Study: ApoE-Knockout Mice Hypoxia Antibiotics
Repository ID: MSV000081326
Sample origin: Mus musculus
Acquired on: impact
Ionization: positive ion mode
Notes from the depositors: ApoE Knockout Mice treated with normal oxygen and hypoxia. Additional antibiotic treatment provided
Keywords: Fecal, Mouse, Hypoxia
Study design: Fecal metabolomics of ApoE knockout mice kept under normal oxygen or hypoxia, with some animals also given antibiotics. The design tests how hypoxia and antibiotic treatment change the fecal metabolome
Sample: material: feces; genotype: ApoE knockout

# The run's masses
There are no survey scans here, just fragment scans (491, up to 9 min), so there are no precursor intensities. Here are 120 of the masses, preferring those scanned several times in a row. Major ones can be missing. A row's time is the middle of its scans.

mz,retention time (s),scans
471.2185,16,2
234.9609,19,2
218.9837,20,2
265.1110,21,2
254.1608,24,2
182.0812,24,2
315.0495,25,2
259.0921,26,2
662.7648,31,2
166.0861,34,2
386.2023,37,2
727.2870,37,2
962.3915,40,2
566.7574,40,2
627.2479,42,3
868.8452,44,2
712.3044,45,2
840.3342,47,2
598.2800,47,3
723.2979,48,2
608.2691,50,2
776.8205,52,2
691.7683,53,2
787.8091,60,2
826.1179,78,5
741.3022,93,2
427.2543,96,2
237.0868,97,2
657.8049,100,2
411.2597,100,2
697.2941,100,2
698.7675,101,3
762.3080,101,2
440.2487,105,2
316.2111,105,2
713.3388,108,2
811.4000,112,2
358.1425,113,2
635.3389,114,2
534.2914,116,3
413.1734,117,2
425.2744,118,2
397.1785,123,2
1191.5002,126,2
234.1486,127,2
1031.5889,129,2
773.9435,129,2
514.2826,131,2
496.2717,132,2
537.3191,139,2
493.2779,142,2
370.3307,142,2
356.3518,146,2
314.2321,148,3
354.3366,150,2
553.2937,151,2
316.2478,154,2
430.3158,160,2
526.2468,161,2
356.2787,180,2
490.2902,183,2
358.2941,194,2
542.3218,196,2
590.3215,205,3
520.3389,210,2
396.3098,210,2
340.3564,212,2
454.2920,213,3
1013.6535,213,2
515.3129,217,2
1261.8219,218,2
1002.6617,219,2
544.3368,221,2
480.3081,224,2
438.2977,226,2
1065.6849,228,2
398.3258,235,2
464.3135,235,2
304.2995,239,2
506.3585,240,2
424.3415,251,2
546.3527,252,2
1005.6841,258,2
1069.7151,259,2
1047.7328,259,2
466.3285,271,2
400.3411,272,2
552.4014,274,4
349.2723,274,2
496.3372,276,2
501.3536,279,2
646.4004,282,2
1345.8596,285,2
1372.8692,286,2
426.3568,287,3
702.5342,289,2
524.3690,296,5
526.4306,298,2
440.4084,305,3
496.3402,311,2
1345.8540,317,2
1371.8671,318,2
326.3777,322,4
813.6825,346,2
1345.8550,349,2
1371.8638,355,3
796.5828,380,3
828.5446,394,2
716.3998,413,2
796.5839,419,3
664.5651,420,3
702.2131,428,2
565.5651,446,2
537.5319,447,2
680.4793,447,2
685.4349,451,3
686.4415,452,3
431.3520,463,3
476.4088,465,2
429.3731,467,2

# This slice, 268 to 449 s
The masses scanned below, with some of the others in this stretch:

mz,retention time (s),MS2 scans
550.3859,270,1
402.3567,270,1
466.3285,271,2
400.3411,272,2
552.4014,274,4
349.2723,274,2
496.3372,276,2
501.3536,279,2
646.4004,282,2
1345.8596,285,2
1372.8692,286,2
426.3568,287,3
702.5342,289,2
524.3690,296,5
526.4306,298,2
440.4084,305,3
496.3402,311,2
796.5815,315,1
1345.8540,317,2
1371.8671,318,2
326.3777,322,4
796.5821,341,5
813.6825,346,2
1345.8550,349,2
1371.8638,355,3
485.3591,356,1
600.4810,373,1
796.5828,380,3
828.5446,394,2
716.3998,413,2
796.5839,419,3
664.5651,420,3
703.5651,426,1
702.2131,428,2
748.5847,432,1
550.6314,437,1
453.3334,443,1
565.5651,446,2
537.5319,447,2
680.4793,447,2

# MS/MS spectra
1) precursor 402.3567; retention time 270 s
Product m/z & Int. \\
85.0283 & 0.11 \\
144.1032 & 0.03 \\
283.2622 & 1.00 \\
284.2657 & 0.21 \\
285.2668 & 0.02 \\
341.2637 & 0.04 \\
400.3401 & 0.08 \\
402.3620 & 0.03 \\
Tentatively 2-hexadecanoyloxyethyl-bis(2-hydroxyethyl)-methylazanium, CCCCCCCCCCCCCCCC(=O)OCC[N+](C)(CCO)CCO or a related isomer (C23H48NO4, [M]+). Estimated probability 0.68.
Assigned peaks:
85.0283 C4H5O2+
283.2622 C18H35O2+
402.3620 C23H48NO4+ precursor

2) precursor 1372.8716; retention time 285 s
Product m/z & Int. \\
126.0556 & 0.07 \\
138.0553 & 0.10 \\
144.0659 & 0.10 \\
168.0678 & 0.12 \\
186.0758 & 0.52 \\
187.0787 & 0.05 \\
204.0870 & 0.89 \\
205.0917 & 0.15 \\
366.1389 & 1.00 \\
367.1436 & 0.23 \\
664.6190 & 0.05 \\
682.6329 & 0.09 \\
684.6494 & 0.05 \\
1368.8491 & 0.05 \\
Fragments with one fitting formula: 144.0659 C6H10NO3+, 138.0553 C7H8NO2+, 126.0556 C6H8NO2+. Formula: undetermined. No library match.

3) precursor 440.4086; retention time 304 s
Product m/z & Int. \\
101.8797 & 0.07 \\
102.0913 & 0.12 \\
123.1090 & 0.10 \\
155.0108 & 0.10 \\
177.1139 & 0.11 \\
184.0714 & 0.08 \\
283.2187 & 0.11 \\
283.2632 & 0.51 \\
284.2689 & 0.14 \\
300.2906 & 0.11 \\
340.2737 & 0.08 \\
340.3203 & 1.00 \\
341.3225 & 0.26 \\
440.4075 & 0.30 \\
Ion formula probably C27H54NO3+. This scan alone may not settle the call. Estimated probability 0.88.
Assigned peaks:
283.2632 C18H35O2+
300.2906 C18H38NO2+
340.3203 C21H42NO2+
440.4075 C27H54NO3+ precursor

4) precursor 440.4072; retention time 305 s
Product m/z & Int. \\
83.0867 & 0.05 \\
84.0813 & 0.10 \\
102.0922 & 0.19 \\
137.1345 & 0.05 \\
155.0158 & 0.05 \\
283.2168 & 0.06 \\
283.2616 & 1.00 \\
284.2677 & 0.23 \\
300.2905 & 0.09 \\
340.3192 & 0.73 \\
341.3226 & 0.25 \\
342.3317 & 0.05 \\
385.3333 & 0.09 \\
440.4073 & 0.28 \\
Ion formula probably C27H54NO3+. This scan alone may not settle the call. Estimated probability 0.87.
Assigned peaks:
283.2616 C18H35O2+
300.2905 C18H38NO2+
340.3192 C21H42NO2+
440.4073 C27H54NO3+ precursor

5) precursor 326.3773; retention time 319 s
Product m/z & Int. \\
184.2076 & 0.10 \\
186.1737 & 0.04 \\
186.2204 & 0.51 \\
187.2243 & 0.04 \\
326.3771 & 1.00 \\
Tentatively Didecyl-dimethylammonium, CCCCCCCCCC[N+](C)(C)CCCCCCCCCC or a related isomer (C22H48N, [M]+). Estimated probability 0.57. Class: Organonitrogen compounds. This scan alone may not settle the call.
Assigned peaks:
186.2204 C12H28N+
326.3771 C22H48N+ precursor

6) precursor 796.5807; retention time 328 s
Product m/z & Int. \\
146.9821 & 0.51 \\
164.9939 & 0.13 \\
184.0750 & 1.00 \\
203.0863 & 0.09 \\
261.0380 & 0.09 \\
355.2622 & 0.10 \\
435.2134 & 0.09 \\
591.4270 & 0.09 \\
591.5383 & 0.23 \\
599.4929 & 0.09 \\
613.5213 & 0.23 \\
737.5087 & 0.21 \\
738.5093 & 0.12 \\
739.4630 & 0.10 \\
Ion formula probably C45H83NO8P+.
Assigned peaks:
164.9939 C4H6O5P+
184.0750 C12H10NO+
203.0863 C16H11+
355.2622 C24H35O2+
435.2134 C20H36O8P+
591.5383 C41H69NO+•
737.5087 C42H74O8P+
738.5093 C41H73NO8P+

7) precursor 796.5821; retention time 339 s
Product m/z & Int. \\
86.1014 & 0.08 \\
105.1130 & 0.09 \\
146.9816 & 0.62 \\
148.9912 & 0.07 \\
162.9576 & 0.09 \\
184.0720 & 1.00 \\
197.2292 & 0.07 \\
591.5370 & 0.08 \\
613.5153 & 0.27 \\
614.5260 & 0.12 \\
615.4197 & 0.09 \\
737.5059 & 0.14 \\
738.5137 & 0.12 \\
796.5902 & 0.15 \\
Ion C45H83NO8P+, likely [M+H]+ of C45H82NO8P; structure open. Estimated probability 0.85. Class: Glycerophospholipids.
Assigned peaks:
613.5153 C40H69O4+
796.5902 C45H83NO8P+ precursor

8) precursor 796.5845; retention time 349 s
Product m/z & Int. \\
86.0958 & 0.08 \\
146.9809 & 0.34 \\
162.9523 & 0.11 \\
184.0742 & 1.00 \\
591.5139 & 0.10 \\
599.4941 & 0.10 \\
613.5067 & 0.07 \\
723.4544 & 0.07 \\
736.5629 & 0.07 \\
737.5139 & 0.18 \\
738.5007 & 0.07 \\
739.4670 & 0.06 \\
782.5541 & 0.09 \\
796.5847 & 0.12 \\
The ion is C45H83NO8P+.

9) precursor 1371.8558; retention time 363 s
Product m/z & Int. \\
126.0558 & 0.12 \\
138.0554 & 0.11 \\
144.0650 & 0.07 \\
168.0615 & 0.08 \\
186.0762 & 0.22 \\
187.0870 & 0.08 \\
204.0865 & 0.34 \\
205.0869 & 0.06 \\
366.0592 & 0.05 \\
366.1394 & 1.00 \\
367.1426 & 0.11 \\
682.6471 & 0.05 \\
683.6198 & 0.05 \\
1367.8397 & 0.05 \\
Fragments with one fitting formula: 144.0650 C6H10NO3+, 138.0554 C7H8NO2+. Formula: undetermined. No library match.

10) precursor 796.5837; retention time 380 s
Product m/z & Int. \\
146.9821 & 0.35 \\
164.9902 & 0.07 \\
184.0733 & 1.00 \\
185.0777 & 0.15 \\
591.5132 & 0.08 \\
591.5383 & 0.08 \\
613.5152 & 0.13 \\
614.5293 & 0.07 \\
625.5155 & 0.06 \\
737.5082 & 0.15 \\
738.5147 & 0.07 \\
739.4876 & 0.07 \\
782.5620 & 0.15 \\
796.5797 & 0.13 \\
Ion formula probably C45H83NO8P+.
Assigned peaks:
184.0733 C5H15NO4P+
737.5082 C42H74O8P+
796.5797 C45H83NO8P+ precursor

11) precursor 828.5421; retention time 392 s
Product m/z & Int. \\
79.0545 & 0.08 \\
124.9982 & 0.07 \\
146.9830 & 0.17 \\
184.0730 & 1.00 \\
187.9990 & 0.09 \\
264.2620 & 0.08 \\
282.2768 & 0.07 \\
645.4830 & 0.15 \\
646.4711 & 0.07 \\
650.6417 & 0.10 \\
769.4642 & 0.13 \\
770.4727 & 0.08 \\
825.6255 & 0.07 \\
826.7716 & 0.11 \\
Ion formula probably C44H79NO11P+. This scan alone may not settle the call. Estimated probability 0.65.
Assigned peaks:
79.0545 C6H7+
146.9830 C4H4O4P+
184.0730 C5H15NO4P+
645.4830 C36H70O7P+
769.4642 C41H70O11P+
Ranked candidates for C44H78NO11P [M+H]+:
CCCCCC=CCC1C(=CC2OC2CCCC(=O)OC(COC(=O)CCCCCCCCCCCCCCC)COP(=O)([O-])OCC[N+](C)(C)C)C(=O)CC1O (0.22)
other (0.78)

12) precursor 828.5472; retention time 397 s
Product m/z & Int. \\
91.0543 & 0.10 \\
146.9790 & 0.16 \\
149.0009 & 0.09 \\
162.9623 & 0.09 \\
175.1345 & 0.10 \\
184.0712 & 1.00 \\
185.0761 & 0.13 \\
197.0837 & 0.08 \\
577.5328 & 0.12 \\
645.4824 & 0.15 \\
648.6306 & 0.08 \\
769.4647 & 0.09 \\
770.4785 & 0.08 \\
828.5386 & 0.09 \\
Ion formula probably C46H80NNaO8P+. Estimated probability 0.84. Class: Glycerophospholipids. This scan alone may not settle the call.
Assigned peaks:
91.0543 C7H7+

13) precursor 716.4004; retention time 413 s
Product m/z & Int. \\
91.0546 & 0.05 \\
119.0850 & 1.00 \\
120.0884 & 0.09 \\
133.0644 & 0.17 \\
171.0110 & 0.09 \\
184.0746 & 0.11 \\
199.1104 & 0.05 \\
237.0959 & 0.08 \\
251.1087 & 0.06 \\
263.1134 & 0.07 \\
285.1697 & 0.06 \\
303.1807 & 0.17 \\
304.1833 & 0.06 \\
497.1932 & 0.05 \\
Fragments with one fitting formula: 119.0850 C9H11+, 91.0546 C7H7+. Formula: undetermined. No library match.

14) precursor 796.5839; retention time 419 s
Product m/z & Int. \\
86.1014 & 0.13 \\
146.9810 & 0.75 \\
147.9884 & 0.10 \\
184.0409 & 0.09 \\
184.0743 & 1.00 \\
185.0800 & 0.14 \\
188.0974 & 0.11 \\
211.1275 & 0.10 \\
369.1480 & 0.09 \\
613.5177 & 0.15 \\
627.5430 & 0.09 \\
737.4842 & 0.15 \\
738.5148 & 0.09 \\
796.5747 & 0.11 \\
The ion is C45H83NO8P+.

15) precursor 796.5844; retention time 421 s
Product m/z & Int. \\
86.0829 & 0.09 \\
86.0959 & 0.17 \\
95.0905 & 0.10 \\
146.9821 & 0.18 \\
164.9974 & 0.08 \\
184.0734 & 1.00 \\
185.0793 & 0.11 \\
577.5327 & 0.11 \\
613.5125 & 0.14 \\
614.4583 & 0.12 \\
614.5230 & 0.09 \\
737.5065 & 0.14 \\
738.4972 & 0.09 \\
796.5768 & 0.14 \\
Ion formula probably C45H83NO8P+.
Assigned peaks:
86.0959 C5H12N+
184.0734 C5H15NO4P+
796.5768 C45H83NO8P+ precursor

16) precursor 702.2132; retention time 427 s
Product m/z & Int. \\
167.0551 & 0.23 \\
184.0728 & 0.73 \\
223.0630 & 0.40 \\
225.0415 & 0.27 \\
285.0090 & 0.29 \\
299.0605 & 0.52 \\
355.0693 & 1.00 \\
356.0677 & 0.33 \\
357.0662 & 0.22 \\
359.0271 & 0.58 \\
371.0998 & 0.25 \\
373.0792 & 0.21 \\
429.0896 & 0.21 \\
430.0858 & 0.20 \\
Reads as siloxane background ion. Estimated probability 0.95.

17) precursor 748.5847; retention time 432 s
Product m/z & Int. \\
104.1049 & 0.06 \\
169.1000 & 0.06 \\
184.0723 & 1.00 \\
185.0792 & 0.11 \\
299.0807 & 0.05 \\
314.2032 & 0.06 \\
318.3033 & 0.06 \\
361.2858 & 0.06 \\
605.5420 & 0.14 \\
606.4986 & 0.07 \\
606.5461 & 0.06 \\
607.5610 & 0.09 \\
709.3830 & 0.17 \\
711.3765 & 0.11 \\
The ion is C41H83NO8P+. Estimated probability 1.00. Class: Glycerophospholipids.
Assigned peaks:
169.1000 C13H13+
184.0723 C5H15NO4P+
361.2858 C20H42O3P+

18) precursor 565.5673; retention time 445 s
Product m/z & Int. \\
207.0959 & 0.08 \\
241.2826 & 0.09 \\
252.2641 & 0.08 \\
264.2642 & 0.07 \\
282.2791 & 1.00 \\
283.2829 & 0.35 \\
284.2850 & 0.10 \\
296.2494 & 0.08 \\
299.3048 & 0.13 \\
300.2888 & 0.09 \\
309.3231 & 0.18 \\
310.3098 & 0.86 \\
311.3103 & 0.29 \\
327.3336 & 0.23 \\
[M+H]+ of C36H72N2O2; probably N-[2-(hexadecanoylamino)ethyl]octadecanamide, CCCCCCCCCCCCCCCCCC(=O)NCCNC(=O)CCCCCCCCCCCCCCC or a near isomer. Estimated probability 0.74. Class: Fatty Acyls. This scan alone may not settle the call.
Assigned peaks:
282.2791 C18H36NO+
299.3048 C18H39N2O+
300.2888 C18H38NO2+
310.3098 C20H40NO+

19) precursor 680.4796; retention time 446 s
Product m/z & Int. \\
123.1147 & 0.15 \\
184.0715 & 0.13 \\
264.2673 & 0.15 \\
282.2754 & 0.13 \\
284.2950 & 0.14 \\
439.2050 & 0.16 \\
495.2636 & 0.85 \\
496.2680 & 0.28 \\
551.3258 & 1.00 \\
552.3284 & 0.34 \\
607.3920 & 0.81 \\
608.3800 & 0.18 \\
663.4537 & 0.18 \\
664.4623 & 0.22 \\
Likely Tris(2,4-di-tert-butylphenyl)phosphate, CC(C)(C)c1ccc(OP(=O)(Oc2ccc(C(C)(C)C)cc2C(C)(C)C)Oc2ccc(C(C)(C)C)cc2C(C)(C)C)c(C(C)(C)C)c1 (C42H63O4P, [M+NH4]+). Estimated probability 0.78. Class: Organic phosphoric acids and derivatives.
Assigned peaks:
264.2673 C18H34N+
284.2950 C18H38NO+
495.2636 C30H40O4P+
551.3258 C34H48O4P+
607.3920 C38H56O4P+
663.4537 C42H64O4P+
664.4623 C42H65O4P+•
Ranked candidates for C42H63O4P [M+NH4]+:
Tris(2,4-di-tert-butylphenyl)phosphate, CC(C)(C)c1ccc(OP(=O)(Oc2ccc(C(C)(C)C)cc2C(C)(C)C)Oc2ccc(C(C)(C)C)cc2C(C)(C)C)c(C(C)(C)C)c1 (0.78)
other (0.22)

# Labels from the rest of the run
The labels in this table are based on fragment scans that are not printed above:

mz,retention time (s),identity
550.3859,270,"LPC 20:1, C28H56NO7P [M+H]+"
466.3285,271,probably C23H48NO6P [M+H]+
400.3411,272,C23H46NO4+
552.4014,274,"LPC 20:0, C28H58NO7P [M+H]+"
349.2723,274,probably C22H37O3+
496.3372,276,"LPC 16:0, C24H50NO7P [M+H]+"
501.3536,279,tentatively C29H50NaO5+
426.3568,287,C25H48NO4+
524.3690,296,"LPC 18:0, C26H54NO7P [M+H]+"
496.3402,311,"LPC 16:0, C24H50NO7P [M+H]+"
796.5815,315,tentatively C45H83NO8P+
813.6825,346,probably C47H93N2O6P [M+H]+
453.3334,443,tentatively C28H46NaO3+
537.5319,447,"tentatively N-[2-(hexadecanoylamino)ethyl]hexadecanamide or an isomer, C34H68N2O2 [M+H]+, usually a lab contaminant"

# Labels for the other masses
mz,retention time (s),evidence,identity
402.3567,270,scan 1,"tentatively 2-hexadecanoyloxyethyl-bis(2-hydroxyethyl)-methylazanium or an isomer, C23H48NO4 [M]+, usually a lab contaminant"
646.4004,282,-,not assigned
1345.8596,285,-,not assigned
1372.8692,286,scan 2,not assigned
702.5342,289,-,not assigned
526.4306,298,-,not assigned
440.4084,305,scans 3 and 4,tentatively C27H54NO3+
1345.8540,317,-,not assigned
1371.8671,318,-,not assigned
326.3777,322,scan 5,"tentatively Didecyl-dimethylammonium or an isomer, C22H48N [M]+, usually a lab contaminant"
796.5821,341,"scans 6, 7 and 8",probably C45H82NO8P [M+H]+
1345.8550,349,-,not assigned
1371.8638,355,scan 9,not assigned
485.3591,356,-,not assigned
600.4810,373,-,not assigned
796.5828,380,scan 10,tentatively C45H83NO8P+
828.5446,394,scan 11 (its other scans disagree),tentatively C44H79NO11P+
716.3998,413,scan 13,not assigned
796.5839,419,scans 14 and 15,probably C45H83NO8P+
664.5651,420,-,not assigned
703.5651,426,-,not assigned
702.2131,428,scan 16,probably a siloxane background ion
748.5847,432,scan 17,C41H83NO8P+
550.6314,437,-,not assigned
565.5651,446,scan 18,"likely N-[2-(hexadecanoylamino)ethyl]octadecanamide or an isomer, C36H72N2O2 [M+H]+, usually a lab contaminant"
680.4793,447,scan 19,"likely Tris(2,4-di-tert-butylphenyl)phosphate, C42H63O4P [M+NH4]+, usually a lab contaminant"